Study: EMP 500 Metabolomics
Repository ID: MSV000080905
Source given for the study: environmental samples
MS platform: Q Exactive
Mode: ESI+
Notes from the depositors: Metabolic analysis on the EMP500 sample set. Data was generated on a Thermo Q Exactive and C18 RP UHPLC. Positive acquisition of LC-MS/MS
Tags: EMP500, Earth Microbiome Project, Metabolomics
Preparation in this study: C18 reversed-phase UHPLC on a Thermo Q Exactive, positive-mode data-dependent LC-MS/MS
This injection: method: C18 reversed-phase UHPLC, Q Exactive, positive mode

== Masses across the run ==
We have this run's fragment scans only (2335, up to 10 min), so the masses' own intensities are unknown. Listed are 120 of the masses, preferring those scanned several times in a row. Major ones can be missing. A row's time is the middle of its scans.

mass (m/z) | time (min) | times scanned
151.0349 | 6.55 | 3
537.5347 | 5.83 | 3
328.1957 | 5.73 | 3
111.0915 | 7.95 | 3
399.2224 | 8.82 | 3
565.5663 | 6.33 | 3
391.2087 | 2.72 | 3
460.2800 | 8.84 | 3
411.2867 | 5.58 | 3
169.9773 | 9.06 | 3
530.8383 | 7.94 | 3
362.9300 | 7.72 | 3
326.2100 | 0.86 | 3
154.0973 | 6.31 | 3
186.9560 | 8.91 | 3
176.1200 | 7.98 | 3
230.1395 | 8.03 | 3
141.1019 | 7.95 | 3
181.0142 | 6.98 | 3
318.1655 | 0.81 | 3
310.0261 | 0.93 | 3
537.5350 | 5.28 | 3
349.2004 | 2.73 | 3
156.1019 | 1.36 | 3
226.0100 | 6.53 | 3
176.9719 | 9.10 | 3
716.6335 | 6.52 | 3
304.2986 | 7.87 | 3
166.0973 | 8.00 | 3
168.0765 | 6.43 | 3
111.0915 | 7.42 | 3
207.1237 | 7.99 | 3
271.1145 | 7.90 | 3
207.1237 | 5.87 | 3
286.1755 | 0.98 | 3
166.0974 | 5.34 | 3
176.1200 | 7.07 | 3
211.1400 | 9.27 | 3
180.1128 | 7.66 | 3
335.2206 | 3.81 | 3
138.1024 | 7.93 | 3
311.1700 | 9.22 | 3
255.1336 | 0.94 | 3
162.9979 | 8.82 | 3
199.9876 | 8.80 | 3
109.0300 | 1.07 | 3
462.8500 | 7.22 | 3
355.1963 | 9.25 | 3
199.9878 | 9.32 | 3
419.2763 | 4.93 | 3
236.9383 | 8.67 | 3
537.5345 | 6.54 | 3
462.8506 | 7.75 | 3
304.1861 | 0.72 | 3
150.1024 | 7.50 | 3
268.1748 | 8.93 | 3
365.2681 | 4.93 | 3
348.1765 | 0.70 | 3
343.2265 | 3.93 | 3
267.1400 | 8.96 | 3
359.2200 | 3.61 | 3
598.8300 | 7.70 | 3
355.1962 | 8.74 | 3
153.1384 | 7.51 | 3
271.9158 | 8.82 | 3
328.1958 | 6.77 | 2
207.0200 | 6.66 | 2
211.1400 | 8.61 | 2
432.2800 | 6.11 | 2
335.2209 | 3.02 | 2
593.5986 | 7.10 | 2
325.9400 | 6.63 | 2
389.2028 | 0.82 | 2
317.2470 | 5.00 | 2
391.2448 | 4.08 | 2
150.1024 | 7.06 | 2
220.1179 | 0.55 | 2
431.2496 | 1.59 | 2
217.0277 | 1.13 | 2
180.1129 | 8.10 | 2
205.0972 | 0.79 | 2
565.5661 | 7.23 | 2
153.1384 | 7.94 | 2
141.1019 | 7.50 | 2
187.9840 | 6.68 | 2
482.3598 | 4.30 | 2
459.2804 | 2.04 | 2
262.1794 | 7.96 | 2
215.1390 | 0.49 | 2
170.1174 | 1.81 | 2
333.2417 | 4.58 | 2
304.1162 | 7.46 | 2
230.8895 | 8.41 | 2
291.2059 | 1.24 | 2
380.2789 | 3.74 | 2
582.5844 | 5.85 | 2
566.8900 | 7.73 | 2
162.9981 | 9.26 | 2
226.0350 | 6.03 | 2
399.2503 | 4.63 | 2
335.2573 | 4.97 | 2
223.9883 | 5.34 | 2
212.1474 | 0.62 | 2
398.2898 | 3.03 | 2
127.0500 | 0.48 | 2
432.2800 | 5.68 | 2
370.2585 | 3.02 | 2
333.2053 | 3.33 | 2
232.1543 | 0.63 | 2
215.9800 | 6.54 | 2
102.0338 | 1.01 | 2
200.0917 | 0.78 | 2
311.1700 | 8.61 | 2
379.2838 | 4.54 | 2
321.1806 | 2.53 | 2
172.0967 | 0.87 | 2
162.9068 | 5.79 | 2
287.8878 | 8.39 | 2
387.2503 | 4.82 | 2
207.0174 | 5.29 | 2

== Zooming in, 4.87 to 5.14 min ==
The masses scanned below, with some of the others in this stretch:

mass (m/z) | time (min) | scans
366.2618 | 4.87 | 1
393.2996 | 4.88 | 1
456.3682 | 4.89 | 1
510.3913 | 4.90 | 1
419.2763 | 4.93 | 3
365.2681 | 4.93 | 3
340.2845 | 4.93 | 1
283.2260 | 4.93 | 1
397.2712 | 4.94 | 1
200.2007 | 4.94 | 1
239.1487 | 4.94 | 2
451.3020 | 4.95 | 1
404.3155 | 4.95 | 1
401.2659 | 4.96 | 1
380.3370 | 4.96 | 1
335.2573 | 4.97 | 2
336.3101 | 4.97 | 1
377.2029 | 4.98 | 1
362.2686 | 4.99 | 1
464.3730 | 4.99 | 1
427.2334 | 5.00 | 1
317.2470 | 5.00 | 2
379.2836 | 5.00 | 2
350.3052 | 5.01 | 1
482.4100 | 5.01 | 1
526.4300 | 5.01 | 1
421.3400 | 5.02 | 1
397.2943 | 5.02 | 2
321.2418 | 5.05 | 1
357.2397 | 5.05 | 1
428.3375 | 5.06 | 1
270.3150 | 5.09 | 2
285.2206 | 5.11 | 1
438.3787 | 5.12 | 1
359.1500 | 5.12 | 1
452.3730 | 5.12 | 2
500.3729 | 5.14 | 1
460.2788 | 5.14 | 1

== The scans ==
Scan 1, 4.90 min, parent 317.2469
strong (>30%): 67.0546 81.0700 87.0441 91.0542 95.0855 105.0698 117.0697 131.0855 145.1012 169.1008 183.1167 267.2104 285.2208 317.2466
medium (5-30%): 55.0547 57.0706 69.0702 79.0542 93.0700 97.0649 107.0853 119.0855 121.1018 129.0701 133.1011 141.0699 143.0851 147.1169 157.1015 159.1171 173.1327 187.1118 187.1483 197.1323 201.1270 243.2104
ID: Ion formula C21H33O2+; adduct and structure open. (p = 1.00).
Fragment ions: 317.2466 C21H33O2+ precursor; 285.2208 C20H29O+ loss of CH4O; 267.2104 C20H27+; 243.2104 C18H27+ loss of C3H6O2; 201.1270 C14H17O+; 187.1483 C14H19+; 187.1118 C13H15O+; 173.1327 C13H17+; 169.1008 C13H13+; 159.1171 C12H15+; 157.1015 C12H13+; 147.1169 C11H15+; 145.1012 C11H13+; 143.0851 C11H11+; 141.0699 C11H9+; 133.1011 C10H13+; 131.0855 C10H11+; 129.0701 C10H9+; 121.1018 C9H13+; 119.0855 C9H11+; 117.0697 C9H9+; 107.0853 C8H11+; 105.0698 C8H9+; 97.0649 C6H9O+; 95.0855 C7H11+; 93.0700 C7H9+; 91.0542 C7H7+; 87.0441 C4H7O2+; 81.0700 C6H9+; 79.0542 C6H7+; 69.0702 C5H9+; 67.0546 C5H7+; 57.0706 C4H9+; 55.0547 C4H7+

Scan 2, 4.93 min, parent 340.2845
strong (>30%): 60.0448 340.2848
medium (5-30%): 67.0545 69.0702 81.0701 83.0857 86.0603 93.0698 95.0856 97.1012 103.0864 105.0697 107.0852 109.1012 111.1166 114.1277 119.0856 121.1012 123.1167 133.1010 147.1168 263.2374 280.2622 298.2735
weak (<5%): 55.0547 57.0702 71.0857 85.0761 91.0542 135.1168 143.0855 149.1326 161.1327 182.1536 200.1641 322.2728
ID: Ion formula C20H38NO3+; adduct and structure open. (p = 1.00).
Fragment ions: 340.2848 C20H38NO3+ precursor; 322.2728 C20H36NO2+ loss of H2O; 298.2735 C18H36NO2+ loss of C2H2O; 280.2622 C18H34NO+ loss of C2H4O2; 263.2374 C18H31O+ loss of C2H7NO2; 200.1641 C11H22NO2+; 182.1536 C11H20NO+; 161.1327 C12H17+; 149.1326 C11H17+; 147.1168 C11H15+; 143.0855 C11H11+; 135.1168 C10H15+; 133.1010 C10H13+; 123.1167 C9H15+; 121.1012 C9H13+; 119.0856 C9H11+; 114.1277 C7H16N+; 111.1166 C8H15+; 109.1012 C8H13+; 107.0852 C8H11+; 105.0697 C8H9+; 97.1012 C7H13+; 95.0856 C7H11+; 93.0698 C7H9+; 91.0542 C7H7+; 86.0603 C4H8NO+; 83.0857 C6H11+; 81.0701 C6H9+; 71.0857 C5H11+; 69.0702 C5H9+; 67.0545 C5H7+; 60.0448 C2H6NO+; 57.0702 C4H9+; 55.0547 C4H7+

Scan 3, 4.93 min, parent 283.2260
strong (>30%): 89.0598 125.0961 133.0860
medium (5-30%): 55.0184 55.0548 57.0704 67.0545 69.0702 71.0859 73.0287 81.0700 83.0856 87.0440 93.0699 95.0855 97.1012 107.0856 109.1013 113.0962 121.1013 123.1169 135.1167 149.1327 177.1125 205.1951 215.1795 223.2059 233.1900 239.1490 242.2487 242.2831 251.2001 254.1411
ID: Tentatively the lipid FA 16:2;O methyl ester (C17H30O3, [M+H]+). (p = 0.56).
Fragment ions: 251.2001 C16H27O2+ loss of CH4O; 233.1900 C16H25O+; 223.2059 C15H27O+ loss of C2H4O2; 215.1795 C16H23+; 205.1951 C15H25+ loss of C2H6O3; 149.1327 C11H17+; 135.1167 C10H15+; 125.0961 C8H13O+; 123.1169 C9H15+; 121.1013 C9H13+; 113.0962 C7H13O+; 109.1013 C8H13+; 107.0856 C8H11+; 97.1012 C7H13+; 95.0855 C7H11+; 93.0699 C7H9+; 87.0440 C4H7O2+; 83.0856 C6H11+; 81.0700 C6H9+; 73.0287 C3H5O2+; 71.0859 C5H11+; 69.0702 C5H9+; 67.0545 C5H7+; 57.0704 C4H9+; 55.0548 C4H7+; 55.0184 C3H3O+

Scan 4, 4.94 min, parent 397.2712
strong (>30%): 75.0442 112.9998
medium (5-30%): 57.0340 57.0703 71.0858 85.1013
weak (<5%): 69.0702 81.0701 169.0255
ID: Likely formula C19H41O6P ([M+H]+, ion C19H42O6P+). (p = 0.94). Class: Glycerophospholipids.
Candidates for C19H41O6P [M+H]+, with the chance of each: CCCCCCCCCCCCCCCOCC(O)COP(=O)(O)OC (in silico) 13%; none of these 87%
Fragment ions: 169.0255 C4H10O5P+; 112.9998 CH6O4P+; 85.1013 C6H13+; 81.0701 C6H9+; 75.0442 C3H7O2+; 71.0858 C5H11+; 69.0702 C5H9+; 57.0703 C4H9+; 57.0340 C3H5O+

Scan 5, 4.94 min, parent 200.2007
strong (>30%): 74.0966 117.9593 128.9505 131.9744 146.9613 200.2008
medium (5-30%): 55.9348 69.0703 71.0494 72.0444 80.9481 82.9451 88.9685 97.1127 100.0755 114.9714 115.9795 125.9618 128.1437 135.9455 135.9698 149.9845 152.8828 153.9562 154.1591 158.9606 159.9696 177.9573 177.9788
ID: Tentative composition C12H26NO+. Some main peaks are unassigned, so the spectrum may be mixed.

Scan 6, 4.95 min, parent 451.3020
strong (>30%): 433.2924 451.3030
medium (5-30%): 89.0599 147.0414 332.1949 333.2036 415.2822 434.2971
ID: Likely formula C24H44O6 ([M+Na]+, ion C24H44NaO6+). (p = 0.81).
Fragment ions: 451.3030 C24H44NaO6+ precursor; 433.2924 C24H42NaO5+ loss of H2O; 333.2036 C18H30NaO4+; 147.0414 C7H8NaO2+

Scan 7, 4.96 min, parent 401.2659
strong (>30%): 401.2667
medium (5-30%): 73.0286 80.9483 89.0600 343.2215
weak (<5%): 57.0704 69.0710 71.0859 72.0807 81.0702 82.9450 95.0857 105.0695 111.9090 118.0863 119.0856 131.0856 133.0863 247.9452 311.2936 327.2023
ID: Tentative composition C25H37O4+. A better scan would help confirm this.

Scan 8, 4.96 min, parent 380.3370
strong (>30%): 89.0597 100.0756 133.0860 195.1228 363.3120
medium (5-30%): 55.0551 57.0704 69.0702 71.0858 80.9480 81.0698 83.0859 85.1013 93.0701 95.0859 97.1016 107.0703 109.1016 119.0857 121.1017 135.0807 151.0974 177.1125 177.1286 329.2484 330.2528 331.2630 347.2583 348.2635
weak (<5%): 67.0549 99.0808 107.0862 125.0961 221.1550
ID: Tentative composition C20H46NO5+. (p = 0.75).
Fragment ions: 363.3120 C20H43O5+ loss of NH3; 195.1228 C8H19O5+; 151.0974 C6H15O4+; 135.0807 C9H11O+; 125.0961 C8H13O+; 121.1017 C9H13+; 119.0857 C9H11+; 109.1016 C8H13+; 107.0862 C8H11+; 107.0703 C4H11O3+; 99.0808 C6H11O+; 97.1016 C7H13+; 95.0859 C7H11+; 93.0701 C7H9+; 85.1013 C6H13+; 83.0859 C6H11+; 81.0698 C6H9+; 71.0858 C5H11+; 69.0702 C5H9+; 67.0549 C5H7+; 57.0704 C4H9+; 55.0551 C4H7+

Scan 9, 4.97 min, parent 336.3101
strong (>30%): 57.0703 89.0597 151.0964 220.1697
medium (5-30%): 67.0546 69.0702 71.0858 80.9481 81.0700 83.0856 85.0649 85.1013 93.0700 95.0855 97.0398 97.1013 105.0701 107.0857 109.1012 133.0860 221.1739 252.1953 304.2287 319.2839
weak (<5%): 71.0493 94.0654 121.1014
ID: [M+NH4]+ of C18H38O4; probably Triethylene Glycol Monododecyl Ether, CCCCCCCCCCCCOCCOCCOCCO or a near isomer. (p = 0.74). Class: Organooxygen compounds.
Fragment ions: 319.2839 C18H39O4+ loss of NH3; 151.0964 C6H15O4+; 121.1014 C9H13+; 109.1012 C8H13+; 107.0857 C8H11+; 105.0701 C8H9+; 97.1013 C7H13+; 95.0855 C7H11+; 93.0700 C7H9+; 85.1013 C6H13+; 85.0649 C5H9O+; 83.0856 C6H11+; 81.0700 C6H9+; 71.0858 C5H11+; 71.0493 C4H7O+; 69.0702 C5H9+; 67.0546 C5H7+; 57.0703 C4H9+

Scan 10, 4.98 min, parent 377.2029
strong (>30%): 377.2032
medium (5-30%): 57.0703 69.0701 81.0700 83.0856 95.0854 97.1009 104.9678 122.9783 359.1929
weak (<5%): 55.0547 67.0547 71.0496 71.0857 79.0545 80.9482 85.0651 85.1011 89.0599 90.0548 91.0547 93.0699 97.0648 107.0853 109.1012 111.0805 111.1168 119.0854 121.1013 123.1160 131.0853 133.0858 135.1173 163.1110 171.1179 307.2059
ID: Neutral losses: H2O to 359.1929. By mass alone: 135.1173 C10H15+, 123.1160 C9H15+, 121.1013 C9H13+, 119.0854 C9H11+, 111.1168 C8H15+, 109.1012 C8H13+, 107.0853 C8H11+, 97.1009 C7H13+, 97.0648 C6H9O+, 95.0854 C7H11+, 93.0699 C7H9+, 90.0548 C3H8NO2+, 89.0599 C4H9O2+, 85.1011 C6H13+, 83.0856 C6H11+, 81.0700 C6H9+, 79.0545 C6H7+, 71.0857 C5H11+, 71.0496 C4H7O+, 69.0701 C5H9+, 67.0547 C5H7+, 57.0703 C4H9+, 55.0547 C4H7+. Formula: undetermined. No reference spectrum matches.

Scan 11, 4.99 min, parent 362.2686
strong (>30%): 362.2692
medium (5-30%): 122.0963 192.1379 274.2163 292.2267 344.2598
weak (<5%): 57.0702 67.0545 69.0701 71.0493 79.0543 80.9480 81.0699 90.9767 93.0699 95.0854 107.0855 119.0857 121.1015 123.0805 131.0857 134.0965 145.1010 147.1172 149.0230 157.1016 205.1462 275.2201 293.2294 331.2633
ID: Ion formula C22H36NO3+; adduct and structure open. (p = 0.98).
Fragment ions: 362.2692 C22H36NO3+ precursor; 344.2598 C22H34NO2+ loss of H2O; 292.2267 C18H30NO2+ loss of C4H6O; 274.2163 C18H28NO+ loss of C4H8O2; 205.1462 C13H19NO+•; 192.1379 C12H18NO+; 157.1016 C12H13+; 149.0230 C8H5O3+; 147.1172 C11H15+; 145.1010 C11H13+; 134.0965 C9H12N+; 131.0857 C10H11+; 123.0805 C8H11O+; 122.0963 C8H12N+; 121.1015 C9H13+; 119.0857 C9H11+; 107.0855 C8H11+; 95.0854 C7H11+; 93.0699 C7H9+; 81.0699 C6H9+; 79.0543 C6H7+; 71.0493 C4H7O+; 69.0701 C5H9+; 67.0545 C5H7+; 57.0702 C4H9+

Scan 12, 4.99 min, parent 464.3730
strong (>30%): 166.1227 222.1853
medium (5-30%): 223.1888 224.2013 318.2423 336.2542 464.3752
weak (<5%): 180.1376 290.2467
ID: Tentative composition C28H50NO4+. (p = 0.89).
Fragment ions: 464.3752 C28H50NO4+ precursor; 336.2542 C20H34NO3+; 318.2423 C20H32NO2+; 290.2467 C19H32NO+; 224.2013 C14H26NO+; 222.1853 C14H24NO+; 180.1376 C11H18NO+; 166.1227 C10H16NO+

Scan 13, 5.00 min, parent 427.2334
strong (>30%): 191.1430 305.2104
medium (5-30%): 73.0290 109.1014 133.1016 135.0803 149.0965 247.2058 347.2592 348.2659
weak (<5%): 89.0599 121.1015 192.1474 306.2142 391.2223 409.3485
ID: By mass alone: 149.0965 C10H13O+, 133.1016 C10H13+, 109.1014 C8H13+, 73.0290 C3H5O2+. Tentative formulas, best first: C22H35O8+, score 0.11. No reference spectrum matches.

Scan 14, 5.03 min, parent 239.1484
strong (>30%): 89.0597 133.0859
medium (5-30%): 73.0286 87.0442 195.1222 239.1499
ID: [M+H]+ of C10H22O6; probably pentaethylene glycol, OCCOCCOCCOCCOCCO or a near isomer. (p = 0.82). Class: Organooxygen compounds.
Candidates for C10H22O6 [M+H]+, with the chance of each: pentaethylene glycol, OCCOCCOCCOCCOCCO 44%; none of these 56%
Fragment ions: 239.1499 C10H23O6+ precursor; 195.1222 C8H19O5+ loss of C2H4O; 133.0859 C6H13O3+; 89.0597 C4H9O2+; 87.0442 C4H7O2+; 73.0286 C3H5O2+

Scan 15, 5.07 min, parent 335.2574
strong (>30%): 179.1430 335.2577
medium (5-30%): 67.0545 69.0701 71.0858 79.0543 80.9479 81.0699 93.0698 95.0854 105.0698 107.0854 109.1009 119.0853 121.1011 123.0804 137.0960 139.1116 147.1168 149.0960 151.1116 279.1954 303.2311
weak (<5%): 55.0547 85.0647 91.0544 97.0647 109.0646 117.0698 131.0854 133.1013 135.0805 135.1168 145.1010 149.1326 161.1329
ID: Ion formula C21H35O3+; adduct and structure open. (p = 1.00).
Fragment ions: 335.2577 C21H35O3+ precursor; 303.2311 C20H31O2+ loss of CH4O; 279.1954 C17H27O3+ loss of C4H8; 179.1430 C12H19O+; 161.1329 C12H17+; 151.1116 C10H15O+; 149.1326 C11H17+; 149.0960 C10H13O+; 147.1168 C11H15+; 145.1010 C11H13+; 139.1116 C9H15O+; 137.0960 C9H13O+; 135.1168 C10H15+; 135.0805 C9H11O+; 133.1013 C10H13+; 131.0854 C10H11+; 123.0804 C8H11O+; 121.1011 C9H13+; 119.0853 C9H11+; 117.0698 C9H9+; 109.1009 C8H13+; 109.0646 C7H9O+; 107.0854 C8H11+; 105.0698 C8H9+; 97.0647 C6H9O+; 95.0854 C7H11+; 93.0698 C7H9+; 91.0544 C7H7+; 85.0647 C5H9O+; 81.0699 C6H9+; 79.0543 C6H7+; 71.0858 C5H11+; 69.0701 C5H9+; 67.0545 C5H7+; 55.0547 C4H7+

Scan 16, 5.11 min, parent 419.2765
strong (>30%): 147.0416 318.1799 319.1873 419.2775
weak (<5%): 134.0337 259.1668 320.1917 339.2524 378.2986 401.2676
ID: Likely formula C23H40O5 ([M+Na]+, ion C23H40NaO5+). (p = 0.87).
Fragment ions: 419.2775 C23H40NaO5+ precursor; 401.2676 C23H38NaO4+ loss of H2O; 339.2524 C20H35O4+ loss of C3H5NaO; 319.1873 C17H28NaO4+; 318.1799 C17H27NaO4+•; 259.1668 C15H24NaO2+; 147.0416 C7H8NaO2+

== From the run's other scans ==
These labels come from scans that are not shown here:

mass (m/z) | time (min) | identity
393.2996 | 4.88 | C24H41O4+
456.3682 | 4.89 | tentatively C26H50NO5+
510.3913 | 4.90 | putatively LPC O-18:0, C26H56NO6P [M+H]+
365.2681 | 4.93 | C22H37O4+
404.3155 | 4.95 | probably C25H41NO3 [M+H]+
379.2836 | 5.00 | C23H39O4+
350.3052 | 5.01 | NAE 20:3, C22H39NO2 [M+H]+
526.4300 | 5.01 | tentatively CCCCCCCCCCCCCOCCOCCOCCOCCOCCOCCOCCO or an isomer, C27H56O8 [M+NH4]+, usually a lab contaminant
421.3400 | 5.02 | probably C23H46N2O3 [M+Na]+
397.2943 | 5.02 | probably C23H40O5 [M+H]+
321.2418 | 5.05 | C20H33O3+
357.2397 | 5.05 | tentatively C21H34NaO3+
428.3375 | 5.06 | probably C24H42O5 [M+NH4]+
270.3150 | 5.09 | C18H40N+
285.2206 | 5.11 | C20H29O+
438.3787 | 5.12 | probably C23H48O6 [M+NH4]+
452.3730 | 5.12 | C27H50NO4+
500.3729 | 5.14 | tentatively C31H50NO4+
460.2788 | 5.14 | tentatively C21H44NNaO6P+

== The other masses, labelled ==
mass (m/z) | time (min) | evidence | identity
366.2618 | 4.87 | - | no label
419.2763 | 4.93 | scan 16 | probably C23H40O5 [M+Na]+
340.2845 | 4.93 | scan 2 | C20H38NO3+
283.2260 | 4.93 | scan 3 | tentatively FA 16:2;O methyl ester, C17H30O3 [M+H]+
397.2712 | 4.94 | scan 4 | probably C19H41O6P [M+H]+
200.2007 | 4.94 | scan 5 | tentatively C12H26NO+ (the spectrum may be mixed)
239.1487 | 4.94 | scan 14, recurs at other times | likely pentaethylene glycol or an isomer, C10H22O6 [M+H]+, usually a lab contaminant (perhaps background, or a peak's tail)
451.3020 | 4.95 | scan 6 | probably C24H44O6 [M+Na]+
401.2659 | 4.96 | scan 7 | tentatively C25H37O4+
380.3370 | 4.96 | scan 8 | tentatively C20H46NO5+
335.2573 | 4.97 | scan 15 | C21H35O3+
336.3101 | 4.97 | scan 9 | likely Triethylene Glycol Monododecyl Ether or an isomer, C18H38O4 [M+NH4]+, usually a lab contaminant
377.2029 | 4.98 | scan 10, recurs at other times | no label (perhaps background, or a peak's tail)
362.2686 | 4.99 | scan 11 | C22H36NO3+
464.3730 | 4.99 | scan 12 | tentatively C28H50NO4+
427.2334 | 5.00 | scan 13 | no label
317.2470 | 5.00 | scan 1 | C21H33O2+
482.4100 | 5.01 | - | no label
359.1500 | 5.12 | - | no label